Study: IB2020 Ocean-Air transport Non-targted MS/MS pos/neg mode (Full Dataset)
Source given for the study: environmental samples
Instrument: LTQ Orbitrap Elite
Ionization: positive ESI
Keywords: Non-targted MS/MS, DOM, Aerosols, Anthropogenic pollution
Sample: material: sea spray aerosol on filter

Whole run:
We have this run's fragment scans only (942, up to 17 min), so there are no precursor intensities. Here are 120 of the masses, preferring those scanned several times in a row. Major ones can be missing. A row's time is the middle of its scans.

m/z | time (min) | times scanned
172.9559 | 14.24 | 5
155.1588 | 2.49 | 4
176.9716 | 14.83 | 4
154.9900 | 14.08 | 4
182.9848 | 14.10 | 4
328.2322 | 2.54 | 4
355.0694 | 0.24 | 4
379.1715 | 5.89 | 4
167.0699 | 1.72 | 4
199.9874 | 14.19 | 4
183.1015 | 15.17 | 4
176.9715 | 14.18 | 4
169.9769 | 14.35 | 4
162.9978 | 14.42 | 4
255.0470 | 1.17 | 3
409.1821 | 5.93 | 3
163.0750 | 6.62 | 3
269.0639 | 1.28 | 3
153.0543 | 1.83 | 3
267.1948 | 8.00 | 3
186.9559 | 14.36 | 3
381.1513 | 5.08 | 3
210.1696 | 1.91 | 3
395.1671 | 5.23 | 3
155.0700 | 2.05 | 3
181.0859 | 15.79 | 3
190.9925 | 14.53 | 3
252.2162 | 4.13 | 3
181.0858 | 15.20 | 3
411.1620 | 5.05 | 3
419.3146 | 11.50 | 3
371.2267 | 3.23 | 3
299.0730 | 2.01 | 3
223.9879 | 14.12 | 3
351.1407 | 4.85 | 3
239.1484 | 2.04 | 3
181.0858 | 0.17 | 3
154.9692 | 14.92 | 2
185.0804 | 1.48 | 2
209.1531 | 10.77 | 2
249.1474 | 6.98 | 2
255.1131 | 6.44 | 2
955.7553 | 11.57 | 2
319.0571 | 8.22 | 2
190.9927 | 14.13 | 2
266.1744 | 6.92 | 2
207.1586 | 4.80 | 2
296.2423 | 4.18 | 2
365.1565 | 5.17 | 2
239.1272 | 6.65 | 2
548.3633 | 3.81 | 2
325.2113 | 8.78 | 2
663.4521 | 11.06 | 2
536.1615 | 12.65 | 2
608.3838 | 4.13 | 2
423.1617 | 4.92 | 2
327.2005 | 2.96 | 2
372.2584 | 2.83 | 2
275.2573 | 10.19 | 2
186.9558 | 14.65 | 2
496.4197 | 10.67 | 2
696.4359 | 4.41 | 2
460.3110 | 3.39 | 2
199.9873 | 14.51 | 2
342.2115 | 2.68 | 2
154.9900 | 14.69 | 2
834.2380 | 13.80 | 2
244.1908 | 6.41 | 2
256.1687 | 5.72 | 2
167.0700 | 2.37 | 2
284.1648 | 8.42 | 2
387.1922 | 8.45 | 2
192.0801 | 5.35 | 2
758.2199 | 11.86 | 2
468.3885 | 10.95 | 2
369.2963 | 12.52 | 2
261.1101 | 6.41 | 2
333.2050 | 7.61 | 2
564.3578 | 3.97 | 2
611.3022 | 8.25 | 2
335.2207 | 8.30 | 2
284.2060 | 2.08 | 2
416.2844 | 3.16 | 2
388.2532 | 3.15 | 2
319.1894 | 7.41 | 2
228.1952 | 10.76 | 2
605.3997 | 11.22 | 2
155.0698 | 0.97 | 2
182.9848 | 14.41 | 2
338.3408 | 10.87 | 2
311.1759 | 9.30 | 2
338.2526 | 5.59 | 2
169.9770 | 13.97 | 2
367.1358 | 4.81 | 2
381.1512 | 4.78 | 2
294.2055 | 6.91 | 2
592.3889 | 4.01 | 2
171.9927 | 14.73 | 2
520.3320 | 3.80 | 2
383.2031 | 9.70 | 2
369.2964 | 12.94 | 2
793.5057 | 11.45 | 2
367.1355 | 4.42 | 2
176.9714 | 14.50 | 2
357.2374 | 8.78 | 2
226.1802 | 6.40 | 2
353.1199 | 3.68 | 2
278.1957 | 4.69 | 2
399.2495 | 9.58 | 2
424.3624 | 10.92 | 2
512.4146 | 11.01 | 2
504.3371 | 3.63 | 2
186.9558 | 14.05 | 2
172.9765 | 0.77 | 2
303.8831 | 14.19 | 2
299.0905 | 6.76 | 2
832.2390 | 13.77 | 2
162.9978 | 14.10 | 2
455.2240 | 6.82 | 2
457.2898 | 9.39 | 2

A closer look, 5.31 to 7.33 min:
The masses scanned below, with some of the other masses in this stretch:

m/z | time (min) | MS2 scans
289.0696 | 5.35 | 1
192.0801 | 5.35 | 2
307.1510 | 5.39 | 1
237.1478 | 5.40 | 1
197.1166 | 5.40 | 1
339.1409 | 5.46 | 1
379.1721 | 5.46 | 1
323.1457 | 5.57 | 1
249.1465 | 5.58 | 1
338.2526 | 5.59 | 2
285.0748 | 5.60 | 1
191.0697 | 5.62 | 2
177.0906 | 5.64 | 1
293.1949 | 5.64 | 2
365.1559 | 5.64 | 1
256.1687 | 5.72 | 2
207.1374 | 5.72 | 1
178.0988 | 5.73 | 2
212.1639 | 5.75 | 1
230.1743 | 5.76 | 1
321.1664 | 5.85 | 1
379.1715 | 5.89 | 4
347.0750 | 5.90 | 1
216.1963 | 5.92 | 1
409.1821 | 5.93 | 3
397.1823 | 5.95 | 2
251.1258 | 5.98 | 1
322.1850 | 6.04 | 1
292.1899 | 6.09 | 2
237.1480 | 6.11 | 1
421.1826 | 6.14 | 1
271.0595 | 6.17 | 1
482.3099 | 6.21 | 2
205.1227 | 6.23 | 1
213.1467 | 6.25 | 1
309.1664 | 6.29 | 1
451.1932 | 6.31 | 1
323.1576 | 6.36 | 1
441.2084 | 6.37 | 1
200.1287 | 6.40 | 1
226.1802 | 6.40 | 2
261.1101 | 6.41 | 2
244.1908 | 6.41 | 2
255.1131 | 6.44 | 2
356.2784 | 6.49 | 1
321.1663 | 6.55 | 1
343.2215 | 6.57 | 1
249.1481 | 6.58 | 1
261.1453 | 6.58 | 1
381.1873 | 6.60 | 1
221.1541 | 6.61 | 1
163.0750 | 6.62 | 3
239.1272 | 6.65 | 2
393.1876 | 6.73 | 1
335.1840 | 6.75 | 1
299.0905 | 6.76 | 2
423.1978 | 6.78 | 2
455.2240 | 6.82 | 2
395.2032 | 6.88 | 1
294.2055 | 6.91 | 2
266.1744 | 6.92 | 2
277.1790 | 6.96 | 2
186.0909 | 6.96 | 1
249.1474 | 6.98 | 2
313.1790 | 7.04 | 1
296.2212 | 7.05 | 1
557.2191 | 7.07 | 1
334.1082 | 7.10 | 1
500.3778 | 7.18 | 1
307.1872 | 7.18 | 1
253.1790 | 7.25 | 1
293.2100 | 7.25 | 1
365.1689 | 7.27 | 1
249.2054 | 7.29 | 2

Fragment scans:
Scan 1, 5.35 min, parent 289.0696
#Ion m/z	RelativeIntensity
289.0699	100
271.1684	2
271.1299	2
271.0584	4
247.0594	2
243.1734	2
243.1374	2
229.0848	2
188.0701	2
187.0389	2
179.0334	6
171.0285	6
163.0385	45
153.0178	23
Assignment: [M+H]+ of C15H12O6; probably Eriodictyol, O=C1CC(c2ccc(O)c(O)c2)Oc2cc(O)cc(O)c21 or a near isomer. Likely class: Linear 1,3-diarylpropanoids.
Peak assignments:
m/z 289.0699 precursor
m/z 271.0584 C15H11O5+ (loss of H2O)
m/z 179.0334 C9H7O4+
m/z 171.0285 C7H7O5+
m/z 163.0385 C9H7O3+
m/z 153.0178 C7H5O4+
Chance of each structure for C15H12O6 [M+H]+:
45% Eriodictyol, O=C1CC(c2ccc(O)c(O)c2)Oc2cc(O)cc(O)c21
22% 2',3,4,4',6'-pentahydroxychalcone, O=C(C=Cc1ccc(O)c(O)c1)c1c(O)cc(O)cc1O
33% not listed

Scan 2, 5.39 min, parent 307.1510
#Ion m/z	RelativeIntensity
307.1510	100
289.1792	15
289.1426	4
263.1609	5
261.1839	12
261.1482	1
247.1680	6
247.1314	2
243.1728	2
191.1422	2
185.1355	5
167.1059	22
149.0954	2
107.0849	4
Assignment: Likely formula C15H24O5 ([M+Na]+, ion C15H24NaO5+).

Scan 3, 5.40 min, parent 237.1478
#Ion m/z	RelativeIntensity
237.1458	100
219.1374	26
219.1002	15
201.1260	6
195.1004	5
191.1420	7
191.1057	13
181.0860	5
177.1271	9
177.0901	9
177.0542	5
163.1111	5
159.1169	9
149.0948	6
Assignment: Losses from the precursor: H2O to 219.1374, CH2O2 to 191.1420, C2H6O to 191.1057, C2H4O2 to 177.1271. Fragments with one fitting formula: 163.1111 C11H15O+. No confident formula. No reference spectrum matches.

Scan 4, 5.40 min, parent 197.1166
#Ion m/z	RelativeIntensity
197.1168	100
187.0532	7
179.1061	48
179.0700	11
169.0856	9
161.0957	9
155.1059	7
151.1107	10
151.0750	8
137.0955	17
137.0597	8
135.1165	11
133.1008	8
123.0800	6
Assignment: Tentatively Loliolide, CC1(C)CC(O)CC2(C)OC(=O)C=C12 or a related isomer (C11H16O3, [M+H]+).
Peak assignments:
m/z 197.1168 precursor
m/z 179.1061 C11H15O2+ (loss of H2O)
m/z 169.0856 C9H13O3+ (loss of C2H4)
m/z 161.0957 C11H13O+ (loss of 2 H2O)
m/z 155.1059 C9H15O2+ (loss of C2H2O)
m/z 151.1107 C10H15O+ (loss of CH2O2)
m/z 151.0750 C9H11O2+ (loss of C2H6O)
m/z 137.0955 C9H13O+ (loss of C2H4O2)
m/z 137.0597 C8H9O2+ (loss of C3H8O)
m/z 135.1165 C10H15+ (loss of CH2O3)
m/z 133.1008 C10H13+ (loss of CH2O2 + H2O)
m/z 123.0800 C8H11O+ (loss of C3H6O2)
Chance of each structure for C11H16O3 [M+H]+:
24% Loliolide, CC1(C)CC(O)CC2(C)OC(=O)C=C12
76% not listed

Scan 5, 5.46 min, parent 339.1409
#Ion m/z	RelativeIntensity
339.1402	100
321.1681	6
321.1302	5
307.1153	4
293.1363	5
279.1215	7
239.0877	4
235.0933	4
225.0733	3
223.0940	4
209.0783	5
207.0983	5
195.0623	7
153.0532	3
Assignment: Losses from the precursor: H2O to 321.1302, CH4O to 307.1153, CH2O2 to 293.1363, C5H8O4 to 207.0983. No confident formula. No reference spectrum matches.

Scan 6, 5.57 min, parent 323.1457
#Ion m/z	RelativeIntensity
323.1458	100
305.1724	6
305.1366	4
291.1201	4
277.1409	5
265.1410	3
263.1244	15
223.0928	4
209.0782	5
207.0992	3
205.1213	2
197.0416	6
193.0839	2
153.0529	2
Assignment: Likely formula C15H24O6 ([M+Na]+, ion C15H24NaO6+). A better scan would help confirm this.
Peak assignments:
m/z 323.1458 precursor
m/z 291.1201 C14H20NaO5+ (loss of CH4O)
m/z 277.1409 C14H22NaO4+ (loss of CH2O2)
m/z 263.1244 C13H20NaO4+ (loss of C2H4O2)
m/z 223.0928 C10H16NaO4+
m/z 209.0782 C9H14NaO4+
m/z 207.0992 C10H16NaO3+
m/z 205.1213 C13H17O2+
m/z 197.0416 C7H10NaO5+

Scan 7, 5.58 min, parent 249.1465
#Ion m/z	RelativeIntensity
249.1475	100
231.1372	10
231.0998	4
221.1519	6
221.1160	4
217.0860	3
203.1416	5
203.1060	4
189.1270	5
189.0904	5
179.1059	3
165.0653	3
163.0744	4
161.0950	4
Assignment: Losses from the precursor: CO to 221.1519, C2H4 to 221.1160, CH2O2 to 203.1416. Fragments with one fitting formula: 161.0950 C11H13O+. No confident formula. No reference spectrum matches.

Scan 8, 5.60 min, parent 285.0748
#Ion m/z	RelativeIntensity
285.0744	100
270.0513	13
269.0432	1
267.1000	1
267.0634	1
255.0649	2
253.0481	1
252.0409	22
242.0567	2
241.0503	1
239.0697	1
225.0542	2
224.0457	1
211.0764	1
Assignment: Likely formula C16H12O5 ([M+H]+, ion C16H13O5+).
Peak assignments:
m/z 285.0744 precursor
m/z 270.0513 C15H10O5+•
m/z 267.0634 C16H11O4+ (loss of H2O)
m/z 255.0649 C15H11O4+ (loss of CH2O)
m/z 253.0481 C15H9O4+ (loss of CH4O)
m/z 252.0409 C15H8O4+•
m/z 239.0697 C15H11O3+ (loss of CH2O2)
m/z 225.0542 C14H9O3+ (loss of C2H4O2)

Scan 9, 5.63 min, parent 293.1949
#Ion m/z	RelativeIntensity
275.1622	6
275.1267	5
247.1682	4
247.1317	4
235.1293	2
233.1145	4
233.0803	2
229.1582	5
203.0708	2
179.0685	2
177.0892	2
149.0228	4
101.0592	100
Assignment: The ion is C14H29O6+.
Peak assignments:
m/z 101.0592 C5H9O2+

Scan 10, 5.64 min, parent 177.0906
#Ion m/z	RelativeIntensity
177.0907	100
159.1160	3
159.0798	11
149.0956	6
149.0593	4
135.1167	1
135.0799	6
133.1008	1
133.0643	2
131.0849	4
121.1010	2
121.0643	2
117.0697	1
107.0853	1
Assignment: The ion is C11H13O2+.
Peak assignments:
m/z 177.0907 precursor
m/z 159.0798 C11H11O+ (loss of H2O)
m/z 149.0956 C10H13O+ (loss of CO)
m/z 149.0593 C9H9O2+ (loss of C2H4)
m/z 135.0799 C9H11O+ (loss of C2H2O)
m/z 133.1008 C10H13+ (loss of CO2)
m/z 133.0643 C9H9O+ (loss of C2H4O)
m/z 131.0849 C10H11+ (loss of CH2O2)
m/z 121.1010 C9H13+ (loss of C2O2)
m/z 121.0643 C8H9O+ (loss of C3H4O)
m/z 117.0697 C9H9+ (loss of C2H4O2)
m/z 107.0853 C8H11+ (loss of C3H2O2)

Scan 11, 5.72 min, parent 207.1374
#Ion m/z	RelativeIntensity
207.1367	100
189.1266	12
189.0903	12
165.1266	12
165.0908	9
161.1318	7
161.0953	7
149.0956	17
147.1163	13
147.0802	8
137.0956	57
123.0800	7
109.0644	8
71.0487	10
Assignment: The ion is C13H19O2+.
Peak assignments:
m/z 207.1367 precursor
m/z 189.1266 C13H17O+ (loss of H2O)
m/z 165.1266 C11H17O+ (loss of C2H2O)
m/z 165.0908 C10H13O2+ (loss of C3H6)
m/z 161.1318 C12H17+ (loss of CH2O2)
m/z 161.0953 C11H13O+ (loss of C2H6O)
m/z 149.0956 C10H13O+ (loss of C3H6O)
m/z 147.1163 C11H15+ (loss of C2H4O2)
m/z 147.0802 C10H11O+ (loss of C3H8O)
m/z 137.0956 C9H13O+ (loss of C4H6O)
m/z 123.0800 C8H11O+ (loss of C5H8O)
m/z 109.0644 C7H9O+ (loss of C6H10O)
m/z 71.0487 C4H7O+

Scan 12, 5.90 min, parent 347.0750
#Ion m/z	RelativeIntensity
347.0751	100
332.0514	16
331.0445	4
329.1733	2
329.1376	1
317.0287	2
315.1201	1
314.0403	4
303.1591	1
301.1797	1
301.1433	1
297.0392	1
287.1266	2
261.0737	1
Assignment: Likely formula C17H14O8 ([M+H]+, ion C17H15O8+).
Peak assignments:
m/z 347.0751 precursor
m/z 332.0514 C16H12O8+•
m/z 331.0445 C16H11O8+ (loss of CH4)
m/z 317.0287 C15H9O8+ (loss of C2H6)
m/z 314.0403 C16H10O7+•
Chance of each structure for C17H14O8 [M+H]+:
14% Axillarin, COc1c(O)cc2oc(-c3ccc(O)c(O)c3)c(OC)c(=O)c2c1O
5% 3',4',5,7-Tetrahydroxy-3,8-dimethoxyflavone, COc1c(-c2ccc(O)c(O)c2)oc2c(OC)c(O)cc(O)c2c1=O
81% not listed

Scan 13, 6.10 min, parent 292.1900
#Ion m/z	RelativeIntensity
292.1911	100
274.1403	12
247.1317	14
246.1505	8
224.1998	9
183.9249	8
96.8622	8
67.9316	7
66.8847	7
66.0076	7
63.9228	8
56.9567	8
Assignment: Likely formula C17H25NO3 ([M+H]+, ion C17H26NO3+).

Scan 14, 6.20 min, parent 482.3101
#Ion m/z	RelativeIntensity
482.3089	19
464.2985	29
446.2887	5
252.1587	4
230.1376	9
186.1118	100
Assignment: The ion is C26H44NO7+.
Peak assignments:
m/z 482.3089 precursor
m/z 464.2985 C26H42NO6+ (loss of H2O)
m/z 446.2887 C26H40NO5+ (loss of 2 H2O)
m/z 230.1376 C11H20NO4+
m/z 186.1118 C9H16NO3+

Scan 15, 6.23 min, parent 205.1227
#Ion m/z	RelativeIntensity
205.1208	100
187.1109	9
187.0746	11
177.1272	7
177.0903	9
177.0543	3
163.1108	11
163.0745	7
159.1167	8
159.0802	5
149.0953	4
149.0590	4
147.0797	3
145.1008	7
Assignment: Losses from the precursor: H2O to 187.1109, C2H4 to 177.0903, CH2O2 to 159.1167, C2H4O2 to 145.1008. Fragments with one fitting formula: 163.1108 C11H15O+, 159.1167 C12H15+, 149.0953 C10H13O+, 145.1008 C11H13+. No confident formula. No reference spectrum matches.

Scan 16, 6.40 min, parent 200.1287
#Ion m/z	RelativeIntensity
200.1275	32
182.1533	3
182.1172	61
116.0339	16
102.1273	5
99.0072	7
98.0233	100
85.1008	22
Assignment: Losses from the precursor: H2O to 182.1172. Fragments with one fitting formula: 116.0339 C4H6NO3+, 102.1273 C6H16N+, 99.0072 C4H3O3+, 98.0233 C4H4NO2+, 85.1008 C6H13+. No confident formula. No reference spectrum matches.

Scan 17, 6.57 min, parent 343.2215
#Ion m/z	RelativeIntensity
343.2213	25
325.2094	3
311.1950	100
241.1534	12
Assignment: Tentative composition C17H31N2O5+.
Peak assignments:
m/z 343.2213 precursor
m/z 311.1950 C16H27N2O4+ (loss of CH4O)
m/z 241.1534 C12H21N2O3+

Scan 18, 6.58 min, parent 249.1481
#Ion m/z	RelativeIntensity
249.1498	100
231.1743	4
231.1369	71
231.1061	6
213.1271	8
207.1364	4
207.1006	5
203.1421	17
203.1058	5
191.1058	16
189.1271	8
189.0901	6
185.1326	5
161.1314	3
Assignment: [M+H]+ of C15H20O3. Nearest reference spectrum Terrecyclic Acid, C=C1C(=O)CC2C3CCC(C(=O)O)C12CC3(C)C; the fit is partial, so an isomer is as likely. The isomer parthenolide (C=C1C(=O)OC2C1CCC(C)=CCCC1(C)OC21) fits about as well. Compound class: Prenol lipids.
Peak assignments:
m/z 249.1498 precursor
m/z 231.1369 C15H19O2+ (loss of H2O)
m/z 213.1271 C15H17O+ (loss of 2 H2O)
m/z 207.1364 C13H19O2+ (loss of C2H2O)
m/z 203.1421 C14H19O+ (loss of CH2O2)
m/z 189.1271 C13H17O+ (loss of C2H4O2)
m/z 185.1326 C14H17+ (loss of CH2O2 + H2O)
m/z 161.1314 C12H17+ (loss of C3H4O3)

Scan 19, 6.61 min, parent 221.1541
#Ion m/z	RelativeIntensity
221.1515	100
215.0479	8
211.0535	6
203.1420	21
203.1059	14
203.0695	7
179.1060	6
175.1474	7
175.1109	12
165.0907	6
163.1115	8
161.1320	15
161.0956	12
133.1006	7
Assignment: Losses from the precursor: C3H6 to 179.1060, CH2O2 to 175.1474, C2H6O to 175.1109, C2H4O2 to 161.1320. Fragments with one fitting formula: 165.0907 C10H13O2+, 163.1115 C11H15O+, 161.1320 C12H17+, 133.1006 C10H13+. No confident formula. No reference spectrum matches.

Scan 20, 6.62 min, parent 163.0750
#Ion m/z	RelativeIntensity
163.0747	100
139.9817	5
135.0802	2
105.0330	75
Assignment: The ion is C10H11O2+.
Peak assignments:
m/z 163.0747 precursor
m/z 105.0330 C7H5O+ (loss of C3H6O)

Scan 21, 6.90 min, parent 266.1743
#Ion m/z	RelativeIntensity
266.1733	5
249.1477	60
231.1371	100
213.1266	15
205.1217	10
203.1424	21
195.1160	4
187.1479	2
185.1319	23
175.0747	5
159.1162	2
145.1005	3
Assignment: Likely formula C15H20O3 ([M+NH4]+, ion C15H24NO3+).
Peak assignments:
m/z 266.1733 precursor
m/z 249.1477 C15H21O3+ (loss of NH3)
m/z 231.1371 C15H19O2+ (loss of H2O + NH3)
m/z 213.1266 C15H17O+ (loss of 2 H2O + NH3)
m/z 205.1217 C13H17O2+ (loss of C2H7NO)
m/z 203.1424 C14H19O+ (loss of CH5NO2)
m/z 195.1160 C15H15+
m/z 185.1319 C14H17+

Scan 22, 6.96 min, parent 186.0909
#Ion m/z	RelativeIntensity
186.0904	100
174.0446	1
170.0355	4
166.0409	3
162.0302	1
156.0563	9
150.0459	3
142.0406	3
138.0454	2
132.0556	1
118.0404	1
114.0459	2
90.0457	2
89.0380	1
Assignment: Tentative composition C12H12NO+.
Peak assignments:
m/z 186.0904 precursor
m/z 156.0563 C11H8O+•
m/z 142.0406 C10H6O+•
m/z 138.0454 C11H6+•
m/z 132.0556 C9H8O+•
m/z 118.0404 C8H6O+•
m/z 114.0459 C9H6+•
m/z 90.0457 C7H6+•
m/z 89.0380 C7H5+ (loss of C5H7NO)

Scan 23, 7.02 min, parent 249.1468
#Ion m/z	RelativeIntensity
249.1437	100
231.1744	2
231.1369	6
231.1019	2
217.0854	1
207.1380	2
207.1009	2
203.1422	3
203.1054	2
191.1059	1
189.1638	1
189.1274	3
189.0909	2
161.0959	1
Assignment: Elutes with scan 21, and the two masses fit one molecule, C15H20O3, as [M+NH4]+ there and [M+H]+ here. Going by this scan only: Losses from the precursor: H2O to 231.1369, C3H6 to 207.1009, CH2O2 to 203.1422, C2H6O to 203.1054. No confident formula. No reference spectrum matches.

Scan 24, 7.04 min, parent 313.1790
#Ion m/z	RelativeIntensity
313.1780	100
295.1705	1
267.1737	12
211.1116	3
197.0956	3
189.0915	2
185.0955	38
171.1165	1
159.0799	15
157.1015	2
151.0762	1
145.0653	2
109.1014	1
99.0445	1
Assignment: Likely formula C20H24O3 ([M+H]+, ion C20H25O3+). Likely class: Prenol lipids.
Peak assignments:
m/z 313.1780 precursor
m/z 267.1737 C19H23O+ (loss of CH2O2)
m/z 211.1116 C15H15O+
m/z 197.0956 C14H13O+
m/z 185.0955 C13H13O+
m/z 159.0799 C11H11O+
m/z 157.1015 C12H13+
Chance of each structure:
9% C=C(C)c1ccc2c(c1)C(=O)CC1C(C)(C(=O)O)CCCC21C as [M+H]+ (in silico)
9% C=C(CO)c1ccc2c(c1)C(O)CC1C(C)(C(=O)O)CCCC21C as [M+H-H2O]+
3% C=Cc1c(C)ccc2c1C(=O)CC1C(C)(C(=O)O)CCCC21C as [M+H]+ (in silico)
79% not listed

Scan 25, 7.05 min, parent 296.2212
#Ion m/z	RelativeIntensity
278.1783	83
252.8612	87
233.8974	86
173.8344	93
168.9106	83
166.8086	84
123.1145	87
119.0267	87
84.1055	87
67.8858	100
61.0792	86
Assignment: Tentative composition C17H30NO3+. Another ion of the same compound would help confirm this.

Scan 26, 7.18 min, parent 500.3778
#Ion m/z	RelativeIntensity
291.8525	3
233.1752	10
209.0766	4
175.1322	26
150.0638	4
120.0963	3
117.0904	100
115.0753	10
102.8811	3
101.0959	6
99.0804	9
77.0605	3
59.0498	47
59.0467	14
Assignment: Tentatively PPG (8), CC(O)COC(C)COC(C)COC(C)COC(C)COC(C)COC(C)COC(C)CO or a related isomer (C24H50O9, [M+NH4]+). Likely class: Organooxygen compounds. A better scan would help confirm this.
Peak assignments:
m/z 175.1322 C9H19O3+
m/z 117.0904 C6H13O2+
m/z 115.0753 C6H11O2+
m/z 101.0959 C6H13O+
m/z 99.0804 C6H11O+
m/z 59.0498 C3H7O+
Chance of each structure for C24H50O9 [M+NH4]+:
17% PPG (8), CC(O)COC(C)COC(C)COC(C)COC(C)COC(C)COC(C)COC(C)CO
3% CC(O)COC(C)COC(C)COC(C)COCC(C)OCC(C)OCC(C)OCC(C)O
80% not listed

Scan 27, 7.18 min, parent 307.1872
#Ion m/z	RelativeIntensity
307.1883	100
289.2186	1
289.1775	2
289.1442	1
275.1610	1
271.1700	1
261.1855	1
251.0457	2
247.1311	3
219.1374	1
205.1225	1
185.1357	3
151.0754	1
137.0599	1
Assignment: The ion is C16H28NaO4+. Another ion of the same compound would help confirm this.

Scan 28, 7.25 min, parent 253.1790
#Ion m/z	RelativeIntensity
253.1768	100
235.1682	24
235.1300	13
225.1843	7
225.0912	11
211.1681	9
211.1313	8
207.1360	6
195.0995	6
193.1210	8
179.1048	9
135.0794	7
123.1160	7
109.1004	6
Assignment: Losses from the precursor: H2O to 235.1682, CO to 225.1843, C2H2O to 211.1681, C3H6 to 211.1313. Fragments with one fitting formula: 123.1160 C9H15+, 109.1004 C8H13+. No confident formula. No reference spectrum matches.

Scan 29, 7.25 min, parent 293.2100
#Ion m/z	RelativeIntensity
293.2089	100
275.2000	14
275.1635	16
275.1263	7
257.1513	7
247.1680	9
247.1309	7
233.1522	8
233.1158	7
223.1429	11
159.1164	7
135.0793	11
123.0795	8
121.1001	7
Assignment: Tentative composition C18H29O3+.
Peak assignments:
m/z 293.2089 precursor
m/z 275.2000 C18H27O2+ (loss of H2O)
m/z 247.1680 C16H23O2+ (loss of C2H6O)
m/z 233.1522 C15H21O2+ (loss of C3H8O)
m/z 159.1164 C12H15+
m/z 135.0793 C9H11O+
m/z 123.0795 C8H11O+
m/z 121.1001 C9H13+

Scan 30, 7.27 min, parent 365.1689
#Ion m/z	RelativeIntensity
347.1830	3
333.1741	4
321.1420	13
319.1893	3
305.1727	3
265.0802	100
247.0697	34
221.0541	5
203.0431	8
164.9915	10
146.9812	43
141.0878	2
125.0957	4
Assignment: Tentative formulas, best first: C14H31NaO7P+, score 0.36. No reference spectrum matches.

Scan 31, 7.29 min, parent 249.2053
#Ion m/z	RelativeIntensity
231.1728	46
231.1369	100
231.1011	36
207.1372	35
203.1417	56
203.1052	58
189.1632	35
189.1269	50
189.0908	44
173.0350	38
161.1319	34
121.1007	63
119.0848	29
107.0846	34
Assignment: Tentative composition C13H29O4+. This spectrum alone may not be enough to confirm it.

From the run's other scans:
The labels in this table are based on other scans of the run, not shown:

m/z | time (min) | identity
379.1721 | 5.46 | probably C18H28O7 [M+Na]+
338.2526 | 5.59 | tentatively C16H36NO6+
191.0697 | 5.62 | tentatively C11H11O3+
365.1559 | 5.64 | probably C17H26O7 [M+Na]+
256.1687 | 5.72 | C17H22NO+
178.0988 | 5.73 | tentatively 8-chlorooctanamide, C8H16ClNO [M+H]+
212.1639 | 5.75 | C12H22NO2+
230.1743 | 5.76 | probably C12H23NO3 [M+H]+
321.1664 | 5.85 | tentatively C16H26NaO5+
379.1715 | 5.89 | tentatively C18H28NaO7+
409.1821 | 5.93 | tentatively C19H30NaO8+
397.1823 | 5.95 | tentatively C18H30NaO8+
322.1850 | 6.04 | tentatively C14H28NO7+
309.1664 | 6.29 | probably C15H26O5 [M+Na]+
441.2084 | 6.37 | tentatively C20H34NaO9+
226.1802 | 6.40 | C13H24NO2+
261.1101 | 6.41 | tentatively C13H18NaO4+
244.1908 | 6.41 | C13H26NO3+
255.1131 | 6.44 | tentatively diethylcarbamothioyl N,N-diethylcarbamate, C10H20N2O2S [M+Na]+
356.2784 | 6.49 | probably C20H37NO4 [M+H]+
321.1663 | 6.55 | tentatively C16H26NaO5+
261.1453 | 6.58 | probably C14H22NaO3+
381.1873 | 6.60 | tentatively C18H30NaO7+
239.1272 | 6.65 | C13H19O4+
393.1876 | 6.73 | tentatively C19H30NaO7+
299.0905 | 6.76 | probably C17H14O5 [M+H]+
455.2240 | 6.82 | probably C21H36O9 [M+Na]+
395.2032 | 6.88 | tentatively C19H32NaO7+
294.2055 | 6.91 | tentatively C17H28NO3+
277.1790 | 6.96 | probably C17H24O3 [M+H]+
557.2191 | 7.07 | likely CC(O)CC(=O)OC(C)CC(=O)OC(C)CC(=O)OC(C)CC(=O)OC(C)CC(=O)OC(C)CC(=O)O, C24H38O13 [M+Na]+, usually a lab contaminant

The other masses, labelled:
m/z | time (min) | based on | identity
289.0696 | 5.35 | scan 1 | likely Eriodictyol or an isomer, C15H12O6 [M+H]+
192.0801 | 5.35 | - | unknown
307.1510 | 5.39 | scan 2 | probably C15H24O5 [M+Na]+
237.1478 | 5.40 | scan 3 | unknown
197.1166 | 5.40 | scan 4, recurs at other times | tentatively Loliolide or an isomer, C11H16O3 [M+H]+ (perhaps background, or a peak's tail)
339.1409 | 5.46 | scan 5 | unknown
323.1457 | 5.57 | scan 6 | probably C15H24O6 [M+Na]+
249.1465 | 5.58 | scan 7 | unknown
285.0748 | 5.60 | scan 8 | probably C16H12O5 [M+H]+
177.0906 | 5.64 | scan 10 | C11H13O2+
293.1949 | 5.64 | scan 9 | C14H29O6+
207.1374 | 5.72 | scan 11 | C13H19O2+
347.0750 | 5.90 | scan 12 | probably C17H14O8 [M+H]+
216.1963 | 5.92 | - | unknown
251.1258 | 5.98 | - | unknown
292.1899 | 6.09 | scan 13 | probably C17H25NO3 [M+H]+
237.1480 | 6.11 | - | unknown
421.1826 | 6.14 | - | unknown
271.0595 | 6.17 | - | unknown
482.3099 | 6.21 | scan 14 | C26H44NO7+
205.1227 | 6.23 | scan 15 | unknown
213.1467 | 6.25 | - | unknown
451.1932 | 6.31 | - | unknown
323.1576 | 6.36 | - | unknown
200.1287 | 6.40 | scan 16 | unknown
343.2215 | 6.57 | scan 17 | tentatively C17H31N2O5+
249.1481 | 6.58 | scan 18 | tentatively Terrecyclic Acid or an isomer, C15H20O3 [M+H]+
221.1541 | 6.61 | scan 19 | unknown
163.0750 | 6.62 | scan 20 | C10H11O2+
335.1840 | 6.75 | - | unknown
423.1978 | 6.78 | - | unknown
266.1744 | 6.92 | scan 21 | probably C15H20O3 [M+NH4]+
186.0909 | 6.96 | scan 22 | tentatively C12H12NO+
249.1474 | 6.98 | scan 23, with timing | probably [M+H]+ of the molecule that gives 266.1744 (C15H20O3)
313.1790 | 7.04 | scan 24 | probably C20H24O3 [M+H]+
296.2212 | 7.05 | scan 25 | tentatively C17H30NO3+
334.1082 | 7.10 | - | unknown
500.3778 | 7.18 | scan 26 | tentatively PPG (8) or an isomer, C24H50O9 [M+NH4]+, usually a lab contaminant
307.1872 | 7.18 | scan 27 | probably C16H28NaO4+
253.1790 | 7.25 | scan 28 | unknown
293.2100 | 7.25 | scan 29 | tentatively C18H29O3+
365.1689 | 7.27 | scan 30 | unknown
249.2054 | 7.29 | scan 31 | tentatively C13H29O4+

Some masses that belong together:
- At 6.92 min, 2 masses probably come from one molecule, C15H20O3: 266.1744 [M+NH4]+ and 249.1474 [M+H]+.